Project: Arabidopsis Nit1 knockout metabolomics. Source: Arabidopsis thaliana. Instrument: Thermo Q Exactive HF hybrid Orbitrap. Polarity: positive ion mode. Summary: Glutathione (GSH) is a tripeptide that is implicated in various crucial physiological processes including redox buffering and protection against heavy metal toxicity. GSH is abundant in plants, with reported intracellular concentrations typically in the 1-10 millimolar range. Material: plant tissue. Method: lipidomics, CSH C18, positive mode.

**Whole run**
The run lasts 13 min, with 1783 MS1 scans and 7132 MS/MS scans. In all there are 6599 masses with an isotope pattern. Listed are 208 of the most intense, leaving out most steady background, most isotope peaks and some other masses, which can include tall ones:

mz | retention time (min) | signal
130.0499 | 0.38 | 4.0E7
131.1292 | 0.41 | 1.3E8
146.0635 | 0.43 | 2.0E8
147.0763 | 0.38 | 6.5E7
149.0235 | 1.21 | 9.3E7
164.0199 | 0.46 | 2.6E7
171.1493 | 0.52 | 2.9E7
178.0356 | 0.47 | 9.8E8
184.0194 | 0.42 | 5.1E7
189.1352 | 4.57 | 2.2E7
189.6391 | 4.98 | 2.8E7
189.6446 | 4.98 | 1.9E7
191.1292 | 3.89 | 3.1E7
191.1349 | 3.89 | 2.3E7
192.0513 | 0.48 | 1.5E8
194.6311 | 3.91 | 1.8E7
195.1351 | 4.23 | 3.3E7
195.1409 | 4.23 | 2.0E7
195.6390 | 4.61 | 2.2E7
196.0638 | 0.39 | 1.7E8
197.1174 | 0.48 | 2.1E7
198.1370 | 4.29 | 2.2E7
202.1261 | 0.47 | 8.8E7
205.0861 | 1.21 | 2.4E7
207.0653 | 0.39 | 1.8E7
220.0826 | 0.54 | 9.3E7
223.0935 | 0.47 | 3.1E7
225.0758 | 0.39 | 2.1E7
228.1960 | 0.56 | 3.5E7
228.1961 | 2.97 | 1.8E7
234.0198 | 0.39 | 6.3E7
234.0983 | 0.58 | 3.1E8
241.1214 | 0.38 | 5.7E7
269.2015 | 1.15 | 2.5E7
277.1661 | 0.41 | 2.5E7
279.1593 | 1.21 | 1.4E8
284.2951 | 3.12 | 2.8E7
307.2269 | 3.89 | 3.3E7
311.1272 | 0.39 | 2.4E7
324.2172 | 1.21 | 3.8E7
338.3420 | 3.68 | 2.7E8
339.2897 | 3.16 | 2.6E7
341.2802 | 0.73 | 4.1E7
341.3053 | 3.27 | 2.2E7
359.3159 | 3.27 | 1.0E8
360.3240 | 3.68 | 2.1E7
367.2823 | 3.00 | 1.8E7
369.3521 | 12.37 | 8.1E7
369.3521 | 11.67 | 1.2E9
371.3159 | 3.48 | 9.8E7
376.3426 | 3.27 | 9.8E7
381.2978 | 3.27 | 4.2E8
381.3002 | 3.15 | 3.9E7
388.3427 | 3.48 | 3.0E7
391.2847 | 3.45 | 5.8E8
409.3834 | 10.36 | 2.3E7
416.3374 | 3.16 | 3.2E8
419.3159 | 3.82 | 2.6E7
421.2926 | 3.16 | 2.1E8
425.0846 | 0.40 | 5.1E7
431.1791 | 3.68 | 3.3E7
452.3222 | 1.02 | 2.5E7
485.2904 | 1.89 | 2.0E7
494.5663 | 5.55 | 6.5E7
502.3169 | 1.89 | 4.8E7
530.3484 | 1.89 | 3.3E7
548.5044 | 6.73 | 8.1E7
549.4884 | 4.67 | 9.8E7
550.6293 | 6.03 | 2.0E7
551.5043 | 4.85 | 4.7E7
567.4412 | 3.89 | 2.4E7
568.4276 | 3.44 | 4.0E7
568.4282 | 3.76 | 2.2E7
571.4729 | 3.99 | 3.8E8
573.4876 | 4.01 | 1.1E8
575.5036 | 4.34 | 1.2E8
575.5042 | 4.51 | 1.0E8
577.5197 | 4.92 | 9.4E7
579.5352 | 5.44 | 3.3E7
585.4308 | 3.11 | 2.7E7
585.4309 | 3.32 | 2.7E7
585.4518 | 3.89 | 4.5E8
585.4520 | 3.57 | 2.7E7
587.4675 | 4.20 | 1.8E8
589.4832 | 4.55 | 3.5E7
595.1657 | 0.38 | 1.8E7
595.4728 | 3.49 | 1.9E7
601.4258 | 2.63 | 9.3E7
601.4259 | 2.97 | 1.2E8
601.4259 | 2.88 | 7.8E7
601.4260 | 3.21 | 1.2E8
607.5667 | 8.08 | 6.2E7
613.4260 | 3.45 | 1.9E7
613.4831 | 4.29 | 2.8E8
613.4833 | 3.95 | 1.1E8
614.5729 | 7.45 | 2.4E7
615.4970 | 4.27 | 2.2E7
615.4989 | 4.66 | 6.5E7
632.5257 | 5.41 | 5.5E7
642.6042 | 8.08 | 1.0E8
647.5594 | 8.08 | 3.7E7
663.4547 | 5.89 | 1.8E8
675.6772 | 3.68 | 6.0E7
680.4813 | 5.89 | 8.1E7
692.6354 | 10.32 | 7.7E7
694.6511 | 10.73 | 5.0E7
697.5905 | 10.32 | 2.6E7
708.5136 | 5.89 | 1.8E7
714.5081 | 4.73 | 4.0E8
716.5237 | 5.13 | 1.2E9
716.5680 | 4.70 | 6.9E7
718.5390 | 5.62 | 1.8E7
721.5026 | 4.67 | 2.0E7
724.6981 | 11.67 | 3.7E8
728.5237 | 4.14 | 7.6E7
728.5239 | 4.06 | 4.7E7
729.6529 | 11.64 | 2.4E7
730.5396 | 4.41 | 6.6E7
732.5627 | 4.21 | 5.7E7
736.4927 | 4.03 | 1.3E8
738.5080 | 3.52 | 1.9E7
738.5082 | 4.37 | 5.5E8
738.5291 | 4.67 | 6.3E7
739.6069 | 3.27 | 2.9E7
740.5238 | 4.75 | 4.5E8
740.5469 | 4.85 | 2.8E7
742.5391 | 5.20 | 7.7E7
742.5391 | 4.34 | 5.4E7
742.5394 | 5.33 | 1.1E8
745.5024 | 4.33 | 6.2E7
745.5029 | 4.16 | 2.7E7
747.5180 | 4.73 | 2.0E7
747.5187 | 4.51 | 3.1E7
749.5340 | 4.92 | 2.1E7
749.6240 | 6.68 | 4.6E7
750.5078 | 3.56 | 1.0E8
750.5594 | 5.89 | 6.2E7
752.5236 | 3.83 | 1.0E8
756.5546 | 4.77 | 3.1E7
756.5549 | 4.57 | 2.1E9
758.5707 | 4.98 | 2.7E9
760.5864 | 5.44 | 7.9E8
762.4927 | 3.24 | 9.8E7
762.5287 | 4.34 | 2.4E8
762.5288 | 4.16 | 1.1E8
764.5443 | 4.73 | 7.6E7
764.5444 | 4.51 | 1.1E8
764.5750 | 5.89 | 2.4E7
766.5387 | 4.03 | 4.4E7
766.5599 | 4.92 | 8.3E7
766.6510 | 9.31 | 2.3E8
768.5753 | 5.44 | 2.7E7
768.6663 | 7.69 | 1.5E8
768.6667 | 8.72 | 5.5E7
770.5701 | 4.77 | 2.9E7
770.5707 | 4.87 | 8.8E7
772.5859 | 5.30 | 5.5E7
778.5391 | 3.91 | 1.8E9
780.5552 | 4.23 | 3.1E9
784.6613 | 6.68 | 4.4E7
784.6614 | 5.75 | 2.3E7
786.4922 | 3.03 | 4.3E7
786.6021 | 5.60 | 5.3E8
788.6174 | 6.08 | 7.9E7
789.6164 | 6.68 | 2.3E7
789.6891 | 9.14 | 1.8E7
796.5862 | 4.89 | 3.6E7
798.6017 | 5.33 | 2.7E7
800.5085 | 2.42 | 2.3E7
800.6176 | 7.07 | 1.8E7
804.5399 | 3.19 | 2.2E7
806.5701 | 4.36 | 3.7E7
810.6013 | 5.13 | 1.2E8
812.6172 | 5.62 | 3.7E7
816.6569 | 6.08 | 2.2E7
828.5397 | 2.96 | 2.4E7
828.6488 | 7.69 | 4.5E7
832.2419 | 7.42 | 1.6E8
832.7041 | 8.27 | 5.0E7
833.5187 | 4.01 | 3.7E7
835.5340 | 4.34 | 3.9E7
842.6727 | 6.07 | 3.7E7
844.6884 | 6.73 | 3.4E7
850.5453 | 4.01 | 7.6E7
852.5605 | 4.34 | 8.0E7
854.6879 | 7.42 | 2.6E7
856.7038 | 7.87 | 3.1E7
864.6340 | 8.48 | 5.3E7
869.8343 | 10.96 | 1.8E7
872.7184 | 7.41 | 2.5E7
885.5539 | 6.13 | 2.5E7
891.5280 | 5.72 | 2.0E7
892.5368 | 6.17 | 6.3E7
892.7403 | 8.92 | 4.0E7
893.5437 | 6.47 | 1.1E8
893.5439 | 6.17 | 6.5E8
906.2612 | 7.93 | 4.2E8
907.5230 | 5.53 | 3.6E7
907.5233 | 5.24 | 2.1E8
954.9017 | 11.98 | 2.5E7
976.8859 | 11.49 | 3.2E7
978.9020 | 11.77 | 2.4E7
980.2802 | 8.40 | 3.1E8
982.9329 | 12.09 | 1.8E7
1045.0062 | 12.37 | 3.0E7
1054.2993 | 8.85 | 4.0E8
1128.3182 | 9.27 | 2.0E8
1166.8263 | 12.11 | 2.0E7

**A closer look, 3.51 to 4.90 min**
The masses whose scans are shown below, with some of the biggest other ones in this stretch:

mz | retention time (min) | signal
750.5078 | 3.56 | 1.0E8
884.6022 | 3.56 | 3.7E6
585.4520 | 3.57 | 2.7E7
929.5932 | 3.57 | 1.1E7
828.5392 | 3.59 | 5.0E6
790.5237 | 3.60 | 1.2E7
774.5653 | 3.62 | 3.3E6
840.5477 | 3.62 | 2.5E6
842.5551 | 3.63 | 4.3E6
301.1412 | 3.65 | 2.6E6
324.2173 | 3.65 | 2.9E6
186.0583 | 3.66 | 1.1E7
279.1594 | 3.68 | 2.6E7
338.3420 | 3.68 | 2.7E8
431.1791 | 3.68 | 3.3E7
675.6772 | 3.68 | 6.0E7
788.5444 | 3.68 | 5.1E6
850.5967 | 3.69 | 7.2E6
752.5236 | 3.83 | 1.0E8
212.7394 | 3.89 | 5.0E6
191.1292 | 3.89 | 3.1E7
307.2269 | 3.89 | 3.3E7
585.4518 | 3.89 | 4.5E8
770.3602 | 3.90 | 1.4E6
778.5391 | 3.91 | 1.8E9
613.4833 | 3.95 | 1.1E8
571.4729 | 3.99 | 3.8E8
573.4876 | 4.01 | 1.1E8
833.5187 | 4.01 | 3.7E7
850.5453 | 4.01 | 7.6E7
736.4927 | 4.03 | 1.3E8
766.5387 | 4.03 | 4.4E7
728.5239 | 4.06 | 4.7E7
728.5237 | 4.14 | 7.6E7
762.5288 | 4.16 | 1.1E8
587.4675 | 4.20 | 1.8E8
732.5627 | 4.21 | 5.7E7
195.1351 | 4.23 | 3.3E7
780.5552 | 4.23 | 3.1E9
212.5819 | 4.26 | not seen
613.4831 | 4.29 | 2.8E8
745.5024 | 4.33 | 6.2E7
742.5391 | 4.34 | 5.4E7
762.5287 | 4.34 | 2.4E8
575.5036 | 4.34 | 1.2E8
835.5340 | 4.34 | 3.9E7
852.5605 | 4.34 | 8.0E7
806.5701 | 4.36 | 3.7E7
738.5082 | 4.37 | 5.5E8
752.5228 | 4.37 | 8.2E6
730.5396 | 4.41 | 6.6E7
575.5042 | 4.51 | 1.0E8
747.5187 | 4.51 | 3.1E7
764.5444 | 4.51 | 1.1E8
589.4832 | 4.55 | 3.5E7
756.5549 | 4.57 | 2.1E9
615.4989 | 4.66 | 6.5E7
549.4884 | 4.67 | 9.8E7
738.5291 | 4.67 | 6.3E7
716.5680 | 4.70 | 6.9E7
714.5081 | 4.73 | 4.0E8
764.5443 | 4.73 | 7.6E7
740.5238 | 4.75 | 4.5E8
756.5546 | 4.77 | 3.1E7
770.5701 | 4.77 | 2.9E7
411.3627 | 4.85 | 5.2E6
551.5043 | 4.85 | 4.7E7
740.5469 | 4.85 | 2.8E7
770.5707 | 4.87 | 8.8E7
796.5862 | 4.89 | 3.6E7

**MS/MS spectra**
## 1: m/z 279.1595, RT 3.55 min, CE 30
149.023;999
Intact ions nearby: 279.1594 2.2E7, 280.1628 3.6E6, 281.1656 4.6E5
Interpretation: [M+H]+ of C16H22O4; a weak lead is Dibutyl phthalate, CCCCOC(=O)c1ccccc1C(=O)OCCCC or something close to it. (p = 0.64). Likely class: Benzene and substituted derivatives.
Peak formulas, by exact mass: 149.023: C8H5O3+
Ranked candidates for C16H22O4 [M+H]+: Dibutyl phthalate, CCCCOC(=O)c1ccccc1C(=O)OCCCC 48% | Diisobutyl phthalate, CC(C)COC(=O)c1ccccc1C(=O)OCC(C)C 7% | Octyl hydrogen phthalate, CCCCCCCCOC(=O)c1ccccc1C(=O)O 5% | MEHP, CCCCC(CC)COC(=O)c1ccccc1C(=O)O 4% | other 36%

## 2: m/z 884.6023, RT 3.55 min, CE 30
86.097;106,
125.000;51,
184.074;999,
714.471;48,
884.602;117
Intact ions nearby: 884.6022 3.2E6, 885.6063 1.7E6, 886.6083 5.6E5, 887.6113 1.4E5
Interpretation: [M+H]+ of C48H86NO11P; a weak lead is CCCCCC=CCC=CCCCCCCCCCC(=O)OC(COC(=O)CCCCCCC1C(O)CC(=O)C1C=CC(O)CCCCC)COP(=O)([O-])OCC[N+](C)(C)C or something close to it. (p = 0.51). Likely class: Glycerophospholipids.
Peak formulas, by exact mass: 86.097: C5H12N+ | 125.000: C2H6O4P+ | 184.074: C5H15NO4P+ | 714.471: C38H69NO9P+ | 884.602: precursor

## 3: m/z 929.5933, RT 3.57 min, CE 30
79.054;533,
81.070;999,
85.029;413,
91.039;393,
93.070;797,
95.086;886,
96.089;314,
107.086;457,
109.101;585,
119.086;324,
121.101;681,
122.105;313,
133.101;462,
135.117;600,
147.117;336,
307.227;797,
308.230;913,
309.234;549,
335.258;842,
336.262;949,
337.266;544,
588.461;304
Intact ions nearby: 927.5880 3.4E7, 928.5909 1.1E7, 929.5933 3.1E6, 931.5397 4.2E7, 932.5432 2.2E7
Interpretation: Low-mass fragments fit 147.117 C11H15+, 135.117 C10H15+, 133.101 C10H13+, 121.101 C9H13+, 119.086 C9H11+, 109.101 C8H13+, 107.086 C8H11+, 95.086 C7H11+, 93.070 C7H9+, 91.039 C3H7O3+, 85.029 C4H5O2+, 81.070 C6H9+, 79.054 C6H7+.

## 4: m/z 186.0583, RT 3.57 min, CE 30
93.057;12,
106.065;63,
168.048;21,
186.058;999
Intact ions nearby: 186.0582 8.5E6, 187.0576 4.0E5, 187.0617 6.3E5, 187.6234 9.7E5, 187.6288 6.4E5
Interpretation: Tentative composition C8H12NO2S+. This spectrum alone may not be enough to confirm it. (p = 0.64).
Peak formulas, by exact mass: 93.057: C6H7N+• | 106.065: C7H8N+ (loss of CH4O2S) | 168.048: C8H10NOS+ (loss of H2O) | 186.058: precursor

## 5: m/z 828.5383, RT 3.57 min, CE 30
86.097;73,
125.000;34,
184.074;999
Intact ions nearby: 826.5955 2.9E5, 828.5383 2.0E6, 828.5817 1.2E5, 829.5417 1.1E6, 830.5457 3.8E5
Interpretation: Likely the lipid PC 36:5;O3 (C44H78NO11P, [M+H]+). (p = 0.78).
Peak formulas, by exact mass: 86.097: C5H12N+ | 184.074: C5H15NO4P+

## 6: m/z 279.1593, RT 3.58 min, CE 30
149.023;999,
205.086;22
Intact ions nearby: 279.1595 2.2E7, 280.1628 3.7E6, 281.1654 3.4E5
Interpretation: [M+H]+ of C16H22O4; a weak lead is Dibutyl phthalate, CCCCOC(=O)c1ccccc1C(=O)OCCCC or something close to it. (p = 0.61). Likely class: Benzene and substituted derivatives.
Peak formulas, by exact mass: 149.023: C8H5O3+
Ranked candidates for C16H22O4 [M+H]+: Dibutyl phthalate, CCCCOC(=O)c1ccccc1C(=O)OCCCC 48% | Diisobutyl phthalate, CC(C)COC(=O)c1ccccc1C(=O)OCC(C)C 7% | Octyl hydrogen phthalate, CCCCCCCCOC(=O)c1ccccc1C(=O)O 5% | MEHP, CCCCC(CC)COC(=O)c1ccccc1C(=O)O 3% | other 37%

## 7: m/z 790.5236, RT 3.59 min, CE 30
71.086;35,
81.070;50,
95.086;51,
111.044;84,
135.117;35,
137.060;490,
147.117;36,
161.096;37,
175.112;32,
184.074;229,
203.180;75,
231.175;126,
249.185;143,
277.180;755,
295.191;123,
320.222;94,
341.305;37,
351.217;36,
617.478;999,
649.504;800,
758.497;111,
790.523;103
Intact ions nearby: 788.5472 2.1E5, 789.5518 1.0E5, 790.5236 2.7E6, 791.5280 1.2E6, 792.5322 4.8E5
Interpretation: Tentative composition C41H77NO11P+. (p = 0.74). Likely class: Glycerophospholipids.
Peak formulas, by exact mass: 81.070: C6H9+ | 95.086: C7H11+ | 111.044: C6H7O2+ | 137.060: C8H9O2+ | 184.074: C5H15NO4P+ | 203.180: C15H23+ | 231.175: C16H23O+ | 249.185: C16H25O2+ | 277.180: C17H25O3+ | 295.191: C17H27O4+ | 320.222: C19H30NO3+ | 617.478: C38H65O6+ | 649.504: C39H69O7+ | 758.497: C40H73NO10P+ (loss of CH4O) | 790.523: precursor

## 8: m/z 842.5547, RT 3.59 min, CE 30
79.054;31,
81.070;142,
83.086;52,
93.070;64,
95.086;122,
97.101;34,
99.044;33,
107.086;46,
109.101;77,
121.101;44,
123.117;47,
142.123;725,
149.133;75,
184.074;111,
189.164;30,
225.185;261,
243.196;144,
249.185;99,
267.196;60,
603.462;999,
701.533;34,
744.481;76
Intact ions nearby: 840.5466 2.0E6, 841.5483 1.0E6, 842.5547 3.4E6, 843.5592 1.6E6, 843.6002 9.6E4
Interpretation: Low-mass fragments fit 149.133 C11H17+, 142.123 C8H16NO+, 109.101 C8H13+, 95.086 C7H11+, 93.070 C7H9+, 83.086 C6H11+, 81.070 C6H9+.

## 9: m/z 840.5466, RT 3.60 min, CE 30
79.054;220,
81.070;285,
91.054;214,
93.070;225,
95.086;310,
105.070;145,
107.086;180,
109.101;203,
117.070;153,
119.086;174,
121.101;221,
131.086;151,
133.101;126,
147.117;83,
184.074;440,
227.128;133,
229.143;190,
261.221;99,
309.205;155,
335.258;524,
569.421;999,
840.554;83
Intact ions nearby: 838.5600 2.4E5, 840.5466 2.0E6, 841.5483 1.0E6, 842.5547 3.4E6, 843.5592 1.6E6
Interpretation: Low-mass fragments fit 147.117 C11H15+, 133.101 C10H13+, 131.086 C10H11+, 121.101 C9H13+, 119.086 C9H11+, 117.070 C9H9+, 109.101 C8H13+, 107.086 C8H11+, 105.070 C8H9+, 95.086 C7H11+, 93.070 C7H9+, 91.054 C7H7+, 81.070 C6H9+, 79.054 C6H7+. Commonly read as 91.054 (benzyl or tropylium), though other structures fit.

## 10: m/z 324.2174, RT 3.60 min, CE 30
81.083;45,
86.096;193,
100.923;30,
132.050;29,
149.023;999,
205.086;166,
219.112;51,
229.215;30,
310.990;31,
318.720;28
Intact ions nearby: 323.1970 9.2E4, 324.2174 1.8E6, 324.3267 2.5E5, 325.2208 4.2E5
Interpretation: Likely Dipentyl phthalate, CCCCCOC(=O)c1ccccc1C(=O)OCCCCC or a close isomer (C18H26O4, [M+NH4]+). (p = 0.79). Likely class: Benzene and substituted derivatives.
Peak formulas, by exact mass: 149.023: C8H5O3+
Ranked candidates for C18H26O4 [M+NH4]+: Dipentyl phthalate, CCCCCOC(=O)c1ccccc1C(=O)OCCCCC 11% | 1-O-butyl 2-O-hexyl benzene-1,2-dicarboxylate, CCCCCCOC(=O)c1ccccc1C(=O)OCCCC 9% | CCCCOC(=O)c1ccccc1C(=O)OCC(CC)CC 6% | CC(C)CCCOC(=O)c1ccccc1C(=O)OCC(C)C 5% | 1-O-hexyl 2-O-(2-methylpropyl) benzene-1,2-dicarboxylate, CCCCCCOC(=O)c1ccccc1C(=O)OCC(C)C 4% | other 65%

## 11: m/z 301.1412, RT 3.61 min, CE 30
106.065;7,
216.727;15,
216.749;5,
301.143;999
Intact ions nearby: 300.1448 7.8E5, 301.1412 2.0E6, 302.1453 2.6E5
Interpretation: The ion is C16H22NaO4+. This ion alone may not settle the call.

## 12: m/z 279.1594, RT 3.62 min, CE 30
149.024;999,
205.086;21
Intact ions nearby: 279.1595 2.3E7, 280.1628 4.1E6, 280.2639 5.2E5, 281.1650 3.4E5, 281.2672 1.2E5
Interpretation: [M+H]+ of C16H22O4; a weak lead is Dibutyl phthalate, CCCCOC(=O)c1ccccc1C(=O)OCCCC or something close to it. (p = 0.63). Likely class: Benzene and substituted derivatives.
Peak formulas, by exact mass: 149.024: C8H5O3+
Ranked candidates for C16H22O4 [M+H]+: Dibutyl phthalate, CCCCOC(=O)c1ccccc1C(=O)OCCCC 47% | Diisobutyl phthalate, CC(C)COC(=O)c1ccccc1C(=O)OCC(C)C 8% | Octyl hydrogen phthalate, CCCCCCCCOC(=O)c1ccccc1C(=O)O 5% | MEHP, CCCCC(CC)COC(=O)c1ccccc1C(=O)O 4% | other 36%

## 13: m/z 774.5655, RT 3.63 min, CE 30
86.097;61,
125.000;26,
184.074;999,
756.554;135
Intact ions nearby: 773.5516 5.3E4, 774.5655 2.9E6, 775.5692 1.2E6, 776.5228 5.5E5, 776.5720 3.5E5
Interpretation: Likely the lipid PC 34:2;O (C42H80NO9P, [M+H]+). (p = 0.87).
Peak formulas, by exact mass: 86.097: C5H12N+ | 184.074: C5H15NO4P+ | 756.554: C42H79NO8P+ (loss of H2O)

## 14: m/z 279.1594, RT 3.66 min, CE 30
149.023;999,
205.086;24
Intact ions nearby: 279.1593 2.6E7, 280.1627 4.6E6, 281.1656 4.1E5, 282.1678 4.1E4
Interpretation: [M+H]+ of C16H22O4; a weak lead is Dibutyl phthalate, CCCCOC(=O)c1ccccc1C(=O)OCCCC or something close to it. (p = 0.64). Likely class: Benzene and substituted derivatives.
Peak formulas, by exact mass: 149.023: C8H5O3+
Ranked candidates for C16H22O4 [M+H]+: Dibutyl phthalate, CCCCOC(=O)c1ccccc1C(=O)OCCCC 48% | Diisobutyl phthalate, CC(C)COC(=O)c1ccccc1C(=O)OCC(C)C 7% | Octyl hydrogen phthalate, CCCCCCCCOC(=O)c1ccccc1C(=O)O 5% | MEHP, CCCCC(CC)COC(=O)c1ccccc1C(=O)O 4% | other 36%

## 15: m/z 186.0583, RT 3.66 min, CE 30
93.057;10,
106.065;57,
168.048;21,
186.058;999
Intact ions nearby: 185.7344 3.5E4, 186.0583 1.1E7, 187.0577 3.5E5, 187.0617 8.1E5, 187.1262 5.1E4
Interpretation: Tentative composition C8H12NO2S+. This spectrum alone may not be enough to confirm it. (p = 0.73).
Peak formulas, by exact mass: 93.057: C6H7N+• | 106.065: C7H8N+ (loss of CH4O2S) | 168.048: C8H10NOS+ (loss of H2O) | 186.058: precursor

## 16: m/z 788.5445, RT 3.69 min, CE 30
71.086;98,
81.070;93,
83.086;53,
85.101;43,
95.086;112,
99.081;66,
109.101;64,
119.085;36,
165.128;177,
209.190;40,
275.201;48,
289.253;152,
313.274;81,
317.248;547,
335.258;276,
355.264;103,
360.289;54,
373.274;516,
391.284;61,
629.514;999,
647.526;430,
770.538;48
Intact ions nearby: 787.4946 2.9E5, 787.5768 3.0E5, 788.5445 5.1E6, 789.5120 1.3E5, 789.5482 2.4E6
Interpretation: Tentative composition C42H79NO10P+. (p = 0.82). Likely class: Glycerophospholipids.
Peak formulas, by exact mass: 71.086: C5H11+ | 81.070: C6H9+ | 83.086: C6H11+ | 85.101: C6H13+ | 95.086: C7H11+ | 99.081: C6H11O+ | 109.101: C8H13+ | 165.128: C11H17O+ | 275.201: C18H27O2+ | 289.253: C20H33O+ | 313.274: C19H37O3+ | 317.248: C21H33O2+ | 335.258: C21H35O3+ | 355.264: C24H35O2+ | 360.289: C23H38NO2+ | 373.274: C24H37O3+ | 391.284: C24H39O4+ | 629.514: C40H69O5+ | 647.526: C40H71O6+

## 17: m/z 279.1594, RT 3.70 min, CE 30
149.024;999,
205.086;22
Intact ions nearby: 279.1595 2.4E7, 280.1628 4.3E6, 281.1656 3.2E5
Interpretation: [M+H]+ of C16H22O4; a weak lead is Dibutyl phthalate, CCCCOC(=O)c1ccccc1C(=O)OCCCC or something close to it. (p = 0.63). Likely class: Benzene and substituted derivatives.
Peak formulas, by exact mass: 149.024: C8H5O3+
Ranked candidates for C16H22O4 [M+H]+: Dibutyl phthalate, CCCCOC(=O)c1ccccc1C(=O)OCCCC 47% | Diisobutyl phthalate, CC(C)COC(=O)c1ccccc1C(=O)OCC(C)C 7% | Octyl hydrogen phthalate, CCCCCCCCOC(=O)c1ccccc1C(=O)O 6% | MEHP, CCCCC(CC)COC(=O)c1ccccc1C(=O)O 4% | other 36%

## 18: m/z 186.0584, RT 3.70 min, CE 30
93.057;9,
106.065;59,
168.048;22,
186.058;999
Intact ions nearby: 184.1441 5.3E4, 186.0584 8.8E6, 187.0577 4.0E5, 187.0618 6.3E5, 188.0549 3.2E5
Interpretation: Tentative composition C8H12NO2S+. This spectrum alone may not be enough to confirm it. (p = 0.82).
Peak formulas, by exact mass: 93.057: C6H7N+• | 106.065: C7H8N+ (loss of CH4O2S) | 168.048: C8H10NOS+ (loss of H2O) | 186.058: precursor

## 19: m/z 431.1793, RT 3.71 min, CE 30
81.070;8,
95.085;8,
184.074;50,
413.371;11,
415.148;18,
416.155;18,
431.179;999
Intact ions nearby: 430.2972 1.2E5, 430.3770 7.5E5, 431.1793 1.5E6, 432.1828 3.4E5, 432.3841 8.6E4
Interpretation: Low-mass fragments fit 95.085 C7H11+, 81.070 C6H9+.

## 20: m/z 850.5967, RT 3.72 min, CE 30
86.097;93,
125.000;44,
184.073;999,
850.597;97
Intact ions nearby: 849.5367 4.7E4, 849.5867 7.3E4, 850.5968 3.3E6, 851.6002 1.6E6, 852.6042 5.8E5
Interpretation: Likely formula C48H84NO9P ([M+H]+, ion C48H85NO9P+). (p = 0.89). Likely class: Glycerophospholipids.
Peak formulas, by exact mass: 86.097: C5H12N+ | 125.000: C2H6O4P+ | 184.073: C5H15NO4P+ | 850.597: precursor

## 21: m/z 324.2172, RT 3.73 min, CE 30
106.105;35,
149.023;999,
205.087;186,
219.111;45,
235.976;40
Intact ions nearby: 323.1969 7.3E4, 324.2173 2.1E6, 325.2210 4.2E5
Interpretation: Likely Dipentyl phthalate, CCCCCOC(=O)c1ccccc1C(=O)OCCCCC or a close isomer (C18H26O4, [M+NH4]+). (p = 0.81). Likely class: Benzene and substituted derivatives.
Peak formulas, by exact mass: 149.023: C8H5O3+
Ranked candidates for C18H26O4 [M+NH4]+: Dipentyl phthalate, CCCCCOC(=O)c1ccccc1C(=O)OCCCCC 12% | 1-O-butyl 2-O-hexyl benzene-1,2-dicarboxylate, CCCCCCOC(=O)c1ccccc1C(=O)OCCCC 9% | CCCCOC(=O)c1ccccc1C(=O)OCC(CC)CC 6% | CC(C)CCCOC(=O)c1ccccc1C(=O)OCC(C)C 5% | 1-O-hexyl 2-O-(2-methylpropyl) benzene-1,2-dicarboxylate, CCCCCCOC(=O)c1ccccc1C(=O)OCC(C)C 4% | other 64%

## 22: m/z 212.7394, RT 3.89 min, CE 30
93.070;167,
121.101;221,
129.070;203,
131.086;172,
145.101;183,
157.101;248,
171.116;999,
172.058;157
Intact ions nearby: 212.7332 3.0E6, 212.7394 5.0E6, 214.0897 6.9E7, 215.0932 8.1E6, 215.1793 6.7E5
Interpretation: Not annotated.

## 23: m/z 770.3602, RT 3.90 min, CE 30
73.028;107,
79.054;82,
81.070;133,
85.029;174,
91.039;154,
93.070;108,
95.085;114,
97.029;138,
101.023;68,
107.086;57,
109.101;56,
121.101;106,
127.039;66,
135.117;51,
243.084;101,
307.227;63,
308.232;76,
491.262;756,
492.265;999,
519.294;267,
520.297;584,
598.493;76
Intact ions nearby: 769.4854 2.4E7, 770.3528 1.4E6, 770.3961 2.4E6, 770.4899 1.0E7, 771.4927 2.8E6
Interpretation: Low-mass fragments fit 135.117 C10H15+, 127.039 C6H7O3+, 121.101 C9H13+, 109.101 C8H13+, 107.086 C8H11+, 101.023 C4H5O3+, 97.029 C5H5O2+, 95.085 C7H11+, 93.070 C7H9+, 91.039 C3H7O3+, 85.029 C4H5O2+, 81.070 C6H9+, 79.054 C6H7+, 73.028 C3H5O2+. The spectrum may be mixed.

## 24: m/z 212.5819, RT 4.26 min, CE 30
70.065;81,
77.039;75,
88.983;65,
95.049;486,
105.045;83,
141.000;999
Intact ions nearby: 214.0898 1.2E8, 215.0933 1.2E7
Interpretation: Unknown.

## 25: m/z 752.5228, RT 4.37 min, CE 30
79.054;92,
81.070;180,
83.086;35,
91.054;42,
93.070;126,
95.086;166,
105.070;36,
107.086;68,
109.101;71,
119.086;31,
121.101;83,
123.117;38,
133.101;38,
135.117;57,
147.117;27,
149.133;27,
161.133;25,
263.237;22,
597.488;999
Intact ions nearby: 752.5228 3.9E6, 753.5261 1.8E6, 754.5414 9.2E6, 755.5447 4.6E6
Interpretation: Likely formula C40H76NO8P ([M+Na]+, ion C40H76NNaO8P+). (p = 0.76). Likely class: Glycerophospholipids. This ion alone may not settle the call.
Peak formulas, by exact mass: 79.054: C6H7+ | 81.070: C6H9+ | 91.054: C7H7+ | 93.070: C7H9+ | 95.086: C7H11+ | 107.086: C8H11+ | 109.101: C8H13+ | 121.101: C9H13+ | 135.117: C10H15+ | 597.488: C39H65O4+

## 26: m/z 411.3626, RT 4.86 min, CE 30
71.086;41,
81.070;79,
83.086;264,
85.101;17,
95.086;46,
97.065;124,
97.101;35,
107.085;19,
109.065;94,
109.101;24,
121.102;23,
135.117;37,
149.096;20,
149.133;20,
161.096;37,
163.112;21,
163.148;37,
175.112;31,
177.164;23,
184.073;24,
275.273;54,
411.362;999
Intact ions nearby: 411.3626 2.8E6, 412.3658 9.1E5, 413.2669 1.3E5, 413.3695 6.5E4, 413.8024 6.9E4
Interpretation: The ion is C29H47O+. (p = 0.98). Likely class: Steroids and steroid derivatives. This scan alone may not settle the call.
Peak formulas, by exact mass: 71.086: C5H11+ | 81.070: C6H9+ | 83.086: C6H11+ | 85.101: C6H13+ | 95.086: C7H11+ | 97.065: C6H9O+ | 97.101: C7H13+ | 107.085: C8H11+ | 109.065: C7H9O+ | 109.101: C8H13+ | 121.102: C9H13+ | 135.117: C10H15+ | 149.096: C10H13O+ | 149.133: C11H17+ | 161.096: C11H13O+ | 163.112: C11H15O+ | 163.148: C12H19+ | 175.112: C12H15O+ | 177.164: C13H21+ | 275.273: C20H35+ | 411.362: precursor

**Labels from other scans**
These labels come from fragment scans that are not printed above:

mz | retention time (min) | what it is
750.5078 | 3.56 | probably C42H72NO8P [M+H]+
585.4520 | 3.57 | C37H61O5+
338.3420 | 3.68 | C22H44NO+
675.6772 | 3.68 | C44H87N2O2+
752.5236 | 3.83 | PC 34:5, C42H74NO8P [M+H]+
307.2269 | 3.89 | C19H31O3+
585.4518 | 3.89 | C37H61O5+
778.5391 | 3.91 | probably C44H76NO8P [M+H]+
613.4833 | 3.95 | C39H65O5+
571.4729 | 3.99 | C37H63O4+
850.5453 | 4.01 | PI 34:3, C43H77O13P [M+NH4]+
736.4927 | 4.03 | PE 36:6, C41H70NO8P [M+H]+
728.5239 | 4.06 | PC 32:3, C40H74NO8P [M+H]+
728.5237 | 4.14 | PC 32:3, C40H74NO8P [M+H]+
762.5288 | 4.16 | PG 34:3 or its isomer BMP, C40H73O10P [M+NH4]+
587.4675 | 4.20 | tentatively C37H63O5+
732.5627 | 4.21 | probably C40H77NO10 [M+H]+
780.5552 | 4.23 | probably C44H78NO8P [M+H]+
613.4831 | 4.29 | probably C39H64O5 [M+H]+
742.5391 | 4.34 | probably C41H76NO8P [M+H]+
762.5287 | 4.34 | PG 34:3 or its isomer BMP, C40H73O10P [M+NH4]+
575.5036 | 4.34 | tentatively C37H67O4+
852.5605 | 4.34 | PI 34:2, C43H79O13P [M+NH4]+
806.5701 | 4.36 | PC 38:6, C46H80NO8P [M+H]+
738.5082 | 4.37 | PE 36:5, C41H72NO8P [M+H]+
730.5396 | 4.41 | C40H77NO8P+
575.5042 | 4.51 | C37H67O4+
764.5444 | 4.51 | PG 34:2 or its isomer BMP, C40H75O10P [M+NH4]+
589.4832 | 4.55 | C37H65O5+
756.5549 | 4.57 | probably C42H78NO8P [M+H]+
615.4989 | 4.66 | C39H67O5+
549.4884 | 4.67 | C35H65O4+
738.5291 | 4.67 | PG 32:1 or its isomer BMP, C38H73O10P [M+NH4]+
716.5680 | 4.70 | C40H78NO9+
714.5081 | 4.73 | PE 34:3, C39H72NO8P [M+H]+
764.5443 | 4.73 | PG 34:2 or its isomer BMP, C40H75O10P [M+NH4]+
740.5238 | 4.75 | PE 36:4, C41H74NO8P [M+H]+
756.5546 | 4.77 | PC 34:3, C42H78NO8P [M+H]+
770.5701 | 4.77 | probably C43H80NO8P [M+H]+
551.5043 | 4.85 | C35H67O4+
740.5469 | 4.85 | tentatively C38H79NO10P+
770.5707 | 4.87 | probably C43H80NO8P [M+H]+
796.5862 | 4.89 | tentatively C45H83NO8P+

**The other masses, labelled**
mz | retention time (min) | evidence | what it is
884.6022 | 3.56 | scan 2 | tentatively CCCCCC=CCC=CCCCCCCCCCC(=O)OC(COC(=O)CCCCCCC1C(O)CC(=O)C1C=CC(O)CCCCC)COP(=O)([O-])OCC[N+](C)(C)C or an isomer, C48H86NO11P [M+H]+
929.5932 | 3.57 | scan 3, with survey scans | probably an isotope peak of 926.5851
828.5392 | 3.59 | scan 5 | likely PC 36:5;O3, C44H78NO11P [M+H]+
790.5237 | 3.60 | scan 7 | tentatively C41H77NO11P+
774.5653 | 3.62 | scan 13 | likely PC 34:2;O, C42H80NO9P [M+H]+
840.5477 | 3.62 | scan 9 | unknown
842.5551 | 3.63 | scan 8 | unknown
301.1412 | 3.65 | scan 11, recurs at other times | probably C16H22NaO4+ (perhaps background, or a peak's tail)
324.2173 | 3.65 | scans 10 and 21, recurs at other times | likely Dipentyl phthalate or an isomer, C18H26O4 [M+NH4]+, usually a lab contaminant (perhaps background, or a peak's tail)
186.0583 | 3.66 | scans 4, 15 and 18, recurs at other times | tentatively C8H12NO2S+ (perhaps background, or a peak's tail)
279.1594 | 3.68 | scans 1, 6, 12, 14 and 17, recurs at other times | tentatively Dibutyl phthalate or an isomer, C16H22O4 [M+H]+, usually a lab contaminant (perhaps background, or a peak's tail)
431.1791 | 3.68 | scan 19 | unknown
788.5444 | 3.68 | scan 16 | tentatively C42H79NO10P+
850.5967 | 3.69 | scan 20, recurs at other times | probably C48H84NO9P [M+H]+ (perhaps background, or a peak's tail)
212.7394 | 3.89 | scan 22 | unknown
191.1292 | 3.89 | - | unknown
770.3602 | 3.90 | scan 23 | unknown
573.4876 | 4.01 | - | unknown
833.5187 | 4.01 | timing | probably [M+H]+ of the molecule that gives 850.5453 (PI 34:3)
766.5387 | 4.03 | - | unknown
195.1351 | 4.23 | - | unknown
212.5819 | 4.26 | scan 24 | unknown
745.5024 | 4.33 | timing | probably [M+H]+ of the molecule that gives 762.5287 (PG 34:3 or its isomer BMP)
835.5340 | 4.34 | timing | probably [M+H]+ of the molecule that gives 852.5605 (PI 34:2)
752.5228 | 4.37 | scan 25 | probably C40H76NO8P [M+Na]+
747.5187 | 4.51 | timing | probably [M+H]+ of the molecule that gives 764.5444 (PG 34:2 or its isomer BMP)
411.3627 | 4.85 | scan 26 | probably C29H47O+

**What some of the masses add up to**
- At 4.01 min, 2 masses probably come from one molecule, PI 34:3 (C43H77O13P): 850.5453 [M+NH4]+ and 833.5187 [M+H]+.
- At 4.34 min, 2 masses probably come from one molecule, PG 34:3 or its isomer BMP (C40H73O10P): 762.5287 [M+NH4]+ and 745.5024 [M+H]+.
- At 4.34 min, 2 masses probably come from one molecule, PI 34:2 (C43H79O13P): 852.5605 [M+NH4]+ and 835.5340 [M+H]+.
- At 4.51 min, 2 masses probably come from one molecule, PG 34:2 or its isomer BMP (C40H75O10P): 764.5444 [M+NH4]+ and 747.5187 [M+H]+.